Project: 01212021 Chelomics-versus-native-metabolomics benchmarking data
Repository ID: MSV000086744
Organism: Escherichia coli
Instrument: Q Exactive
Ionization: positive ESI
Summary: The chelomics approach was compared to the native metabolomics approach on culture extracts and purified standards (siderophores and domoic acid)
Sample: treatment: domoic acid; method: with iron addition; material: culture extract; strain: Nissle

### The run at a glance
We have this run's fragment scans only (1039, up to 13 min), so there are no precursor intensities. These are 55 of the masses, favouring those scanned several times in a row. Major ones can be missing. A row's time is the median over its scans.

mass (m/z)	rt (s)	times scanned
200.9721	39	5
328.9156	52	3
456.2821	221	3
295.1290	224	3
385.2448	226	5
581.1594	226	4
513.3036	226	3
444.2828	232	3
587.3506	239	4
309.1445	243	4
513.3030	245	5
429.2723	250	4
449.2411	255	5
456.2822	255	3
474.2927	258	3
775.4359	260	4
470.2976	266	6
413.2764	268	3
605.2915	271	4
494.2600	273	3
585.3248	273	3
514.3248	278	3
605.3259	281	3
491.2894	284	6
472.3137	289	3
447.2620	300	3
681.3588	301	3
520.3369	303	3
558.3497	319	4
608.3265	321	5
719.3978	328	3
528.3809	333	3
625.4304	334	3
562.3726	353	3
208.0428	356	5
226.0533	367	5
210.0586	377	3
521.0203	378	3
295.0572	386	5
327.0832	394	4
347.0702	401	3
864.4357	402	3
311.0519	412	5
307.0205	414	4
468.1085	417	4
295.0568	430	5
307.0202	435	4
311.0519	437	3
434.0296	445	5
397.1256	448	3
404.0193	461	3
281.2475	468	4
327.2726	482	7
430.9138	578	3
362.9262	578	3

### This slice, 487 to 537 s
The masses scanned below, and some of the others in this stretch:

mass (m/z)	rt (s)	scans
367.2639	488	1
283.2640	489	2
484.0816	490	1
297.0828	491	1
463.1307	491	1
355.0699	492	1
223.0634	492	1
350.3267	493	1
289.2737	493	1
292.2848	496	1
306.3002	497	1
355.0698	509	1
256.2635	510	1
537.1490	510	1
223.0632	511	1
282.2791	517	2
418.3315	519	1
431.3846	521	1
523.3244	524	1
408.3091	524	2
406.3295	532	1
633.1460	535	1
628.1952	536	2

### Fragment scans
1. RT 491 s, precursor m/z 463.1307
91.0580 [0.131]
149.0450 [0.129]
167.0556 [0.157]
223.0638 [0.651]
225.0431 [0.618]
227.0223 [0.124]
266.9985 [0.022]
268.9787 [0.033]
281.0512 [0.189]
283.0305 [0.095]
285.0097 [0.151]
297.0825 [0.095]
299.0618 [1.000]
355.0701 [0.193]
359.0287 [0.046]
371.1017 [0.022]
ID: [M+H-2H2O]+ of C23H25F3N2O5S; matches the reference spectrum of CC1CN(c2ccc(OC(F)(F)F)cc2)CC(C)N1S(=O)(=O)c1cccc2c1CC(C(=O)O)C2.
Fragment ions: m/z 91.0580 C4H11S+; m/z 281.0512 C16H11NO2S+•; m/z 297.0825 C20H10FN2+; m/z 299.0618 C16H13NO3S+•; m/z 355.0701 C19H10F3N2O2+

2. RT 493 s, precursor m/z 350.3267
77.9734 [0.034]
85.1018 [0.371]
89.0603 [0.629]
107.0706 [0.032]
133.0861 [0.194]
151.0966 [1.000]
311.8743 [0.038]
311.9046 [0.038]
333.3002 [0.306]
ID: Tentatively 2-[2-(2-tridecoxyethoxy)ethoxy]ethanol, CCCCCCCCCCCCCOCCOCCOCCO or a related isomer (C19H40O4, [M+NH4]+). Likely class: Organooxygen compounds.
Fragment ions: m/z 85.1018 C6H13+; m/z 151.0966 C6H15O4+; m/z 333.3002 C19H41O4+ (NH3 lost)

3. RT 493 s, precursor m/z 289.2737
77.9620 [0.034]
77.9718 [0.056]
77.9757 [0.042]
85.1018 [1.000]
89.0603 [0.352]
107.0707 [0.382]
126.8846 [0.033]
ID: C17H37O3+; most likely C17H36O3 as [M+H]+. No structure assigned.
Fragment ions: m/z 85.1018 C6H13+; m/z 107.0707 C4H11O3+

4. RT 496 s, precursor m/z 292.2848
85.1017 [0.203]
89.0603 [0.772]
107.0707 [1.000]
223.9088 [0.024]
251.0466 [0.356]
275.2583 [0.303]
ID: Tentatively 2-(2-dodecoxyethoxy)ethanol, CCCCCCCCCCCCOCCOCCO or a related isomer (C16H34O3, [M+NH4]+). Likely class: Organooxygen compounds.
Fragment ions: m/z 85.1017 C6H13+; m/z 107.0707 C4H11O3+; m/z 275.2583 C16H35O3+ (NH3 lost)

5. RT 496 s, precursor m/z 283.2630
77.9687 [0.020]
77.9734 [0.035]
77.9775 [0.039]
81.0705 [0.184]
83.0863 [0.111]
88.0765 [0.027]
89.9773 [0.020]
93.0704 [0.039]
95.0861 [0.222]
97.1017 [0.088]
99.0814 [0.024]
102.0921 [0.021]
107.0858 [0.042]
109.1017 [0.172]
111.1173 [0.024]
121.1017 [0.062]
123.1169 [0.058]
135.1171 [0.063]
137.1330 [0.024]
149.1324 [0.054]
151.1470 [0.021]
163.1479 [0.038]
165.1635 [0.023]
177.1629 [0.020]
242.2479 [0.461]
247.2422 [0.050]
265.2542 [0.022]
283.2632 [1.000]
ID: Ion formula C18H35O2+; adduct and structure open.
Fragment ions: m/z 81.0705 C6H9+; m/z 83.0863 C6H11+; m/z 93.0704 C7H9+; m/z 95.0861 C7H11+; m/z 97.1017 C7H13+; m/z 99.0814 C6H11O+; m/z 107.0858 C8H11+; m/z 109.1017 C8H13+; m/z 111.1173 C8H15+; m/z 121.1017 C9H13+; m/z 123.1169 C9H15+; m/z 135.1171 C10H15+; m/z 137.1330 C10H17+; m/z 149.1324 C11H17+; m/z 165.1635 C12H21+; m/z 247.2422 C18H31+ (2 H2O lost); m/z 265.2542 C18H33O+ (H2O lost); m/z 283.2632 precursor

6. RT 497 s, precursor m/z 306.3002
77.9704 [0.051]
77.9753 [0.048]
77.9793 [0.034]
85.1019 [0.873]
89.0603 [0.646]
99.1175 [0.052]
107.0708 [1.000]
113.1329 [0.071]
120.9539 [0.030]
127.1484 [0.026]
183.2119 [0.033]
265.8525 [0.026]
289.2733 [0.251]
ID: Appears at about the same time as scan 3, and together they fit one molecule, C17H36O3, as [M+H]+ there and [M+NH4]+ here. The ion is then C17H40NO3+.
Fragment ions: m/z 85.1019 C6H13+; m/z 99.1175 C7H15+; m/z 107.0708 C4H11O3+; m/z 113.1329 C8H17+
Possible structures for C17H36O3 [M+NH4]+ (probability): 2-(2-tridecoxyethoxy)ethanol, CCCCCCCCCCCCCOCCOCCO (0.16); 2-[2-(11-methyldodecoxy)ethoxy]ethanol, CC(C)CCCCCCCCCCOCCOCCO (0.08); CCC(C)CCCCCCCCCOCCOCCO (in silico) (0.03); something else (0.73)

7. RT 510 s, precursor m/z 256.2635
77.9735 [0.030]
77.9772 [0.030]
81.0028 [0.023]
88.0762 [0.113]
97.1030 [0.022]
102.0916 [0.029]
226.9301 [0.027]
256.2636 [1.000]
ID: C16H34NO+; most likely C16H33NO as [M+H]+. No structure assigned.
Fragment ions: m/z 88.0762 C4H10NO+; m/z 102.0916 C5H12NO+; m/z 256.2636 precursor
Possible structures for C16H33NO [M+H]+ (probability): Palmitamide, CCCCCCCCCCCCCCCC(N)=O (0.34); 4-Dodecylmorpholine, CCCCCCCCCCCCN1CCOCC1 (0.03); something else (0.63)

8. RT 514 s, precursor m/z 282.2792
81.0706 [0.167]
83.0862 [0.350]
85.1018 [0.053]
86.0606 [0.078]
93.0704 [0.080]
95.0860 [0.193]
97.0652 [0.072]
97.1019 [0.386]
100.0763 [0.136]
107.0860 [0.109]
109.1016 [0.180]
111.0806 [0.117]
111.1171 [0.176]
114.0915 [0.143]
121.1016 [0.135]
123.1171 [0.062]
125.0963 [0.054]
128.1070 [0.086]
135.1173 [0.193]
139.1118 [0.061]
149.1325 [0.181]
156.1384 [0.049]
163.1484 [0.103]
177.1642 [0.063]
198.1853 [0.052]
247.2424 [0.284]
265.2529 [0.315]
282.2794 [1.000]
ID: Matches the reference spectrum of FA 18:1 amide: C18H35NO, ion [M+H]+. Compound class: fatty acid amide.
Fragment ions: m/z 81.0706 C6H9+; m/z 83.0862 C6H11+; m/z 85.1018 C6H13+; m/z 86.0606 C4H8NO+; m/z 93.0704 C7H9+; m/z 95.0860 C7H11+; m/z 97.0652 C6H9O+; m/z 97.1019 C7H13+; m/z 100.0763 C5H10NO+; m/z 107.0860 C8H11+; m/z 109.1016 C8H13+; m/z 111.0806 C7H11O+; m/z 111.1171 C8H15+; m/z 114.0915 C6H12NO+; m/z 121.1016 C9H13+; m/z 123.1171 C9H15+; m/z 125.0963 C8H13O+; m/z 128.1070 C7H14NO+; m/z 135.1173 C10H15+; m/z 139.1118 C9H15O+; m/z 149.1325 C11H17+; m/z 156.1384 C9H18NO+; m/z 198.1853 C12H24NO+ (C6H12 lost); m/z 247.2424 C18H31+ (H2O + NH3 lost); m/z 265.2529 C18H33O+ (NH3 lost); m/z 282.2794 precursor

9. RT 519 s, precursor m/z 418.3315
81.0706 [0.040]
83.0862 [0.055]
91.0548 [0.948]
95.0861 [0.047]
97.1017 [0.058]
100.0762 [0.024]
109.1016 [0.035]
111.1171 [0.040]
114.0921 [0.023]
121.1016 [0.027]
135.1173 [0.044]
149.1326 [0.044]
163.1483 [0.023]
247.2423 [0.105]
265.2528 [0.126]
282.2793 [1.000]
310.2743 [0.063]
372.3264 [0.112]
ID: Ion formula C26H44NO3+; adduct and structure open.
Fragment ions: m/z 83.0862 C6H11+; m/z 91.0548 C7H7+; m/z 95.0861 C7H11+; m/z 97.1017 C7H13+; m/z 135.1173 C10H15+; m/z 149.1326 C11H17+; m/z 247.2423 C18H31+; m/z 265.2528 C18H33O+; m/z 282.2793 C18H36NO+; m/z 310.2743 C19H36NO2+; m/z 372.3264 C25H42NO+ (CH2O2 lost)

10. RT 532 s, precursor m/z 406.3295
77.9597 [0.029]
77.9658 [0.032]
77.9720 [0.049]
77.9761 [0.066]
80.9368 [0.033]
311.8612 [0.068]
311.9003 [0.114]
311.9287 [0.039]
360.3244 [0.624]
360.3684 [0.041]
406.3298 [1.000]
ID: Best ion formula, uncertain: C23H45NNaO3+.
Fragment ions: m/z 360.3244 C22H43NNaO+ (CH2O2 lost); m/z 406.3298 precursor

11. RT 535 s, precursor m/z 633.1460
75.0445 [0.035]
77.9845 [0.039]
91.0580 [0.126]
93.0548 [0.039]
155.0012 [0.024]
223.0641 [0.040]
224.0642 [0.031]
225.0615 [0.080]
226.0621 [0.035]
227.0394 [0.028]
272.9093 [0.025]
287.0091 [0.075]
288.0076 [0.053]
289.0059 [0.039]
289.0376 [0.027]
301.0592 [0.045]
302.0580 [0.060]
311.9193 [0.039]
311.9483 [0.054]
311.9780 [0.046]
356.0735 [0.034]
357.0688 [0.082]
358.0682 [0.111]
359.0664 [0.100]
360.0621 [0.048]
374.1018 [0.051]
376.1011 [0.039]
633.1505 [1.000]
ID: Small ions: 93.0548 C3H9O3+, 75.0445 C3H7O2+.

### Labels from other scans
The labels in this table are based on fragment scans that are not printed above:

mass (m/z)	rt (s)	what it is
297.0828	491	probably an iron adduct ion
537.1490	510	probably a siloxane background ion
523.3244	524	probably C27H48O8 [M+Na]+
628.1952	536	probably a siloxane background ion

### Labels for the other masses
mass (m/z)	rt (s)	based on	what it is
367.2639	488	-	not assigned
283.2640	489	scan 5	C18H35O2+
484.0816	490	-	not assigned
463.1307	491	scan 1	putatively CC1CN(c2ccc(OC(F)(F)F)cc2)CC(C)N1S(=O)(=O)c1cccc2c1CC(C(=O)O)C2, C23H25F3N2O5S [M+H-2H2O]+
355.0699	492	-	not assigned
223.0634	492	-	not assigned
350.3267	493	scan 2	tentatively 2-[2-(2-tridecoxyethoxy)ethoxy]ethanol or an isomer, C19H40O4 [M+NH4]+, usually a lab contaminant
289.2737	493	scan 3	probably C17H36O3 [M+H]+
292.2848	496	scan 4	tentatively 2-(2-dodecoxyethoxy)ethanol or an isomer, C16H34O3 [M+NH4]+, usually a lab contaminant
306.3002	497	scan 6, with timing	probably [M+NH4]+ of the molecule that gives 289.2737 (C17H36O3)
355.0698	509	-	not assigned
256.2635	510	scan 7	probably C16H33NO [M+H]+
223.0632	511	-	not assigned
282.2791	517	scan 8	putatively FA 18:1 amide, C18H35NO [M+H]+, usually a lab contaminant
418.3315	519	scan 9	C26H44NO3+
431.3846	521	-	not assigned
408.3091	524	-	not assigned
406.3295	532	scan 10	tentatively C23H45NNaO3+
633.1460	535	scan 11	not assigned

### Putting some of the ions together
- At 493 s, 2 masses probably come from one molecule, C17H36O3: 289.2737 [M+H]+ and 306.3002 [M+NH4]+.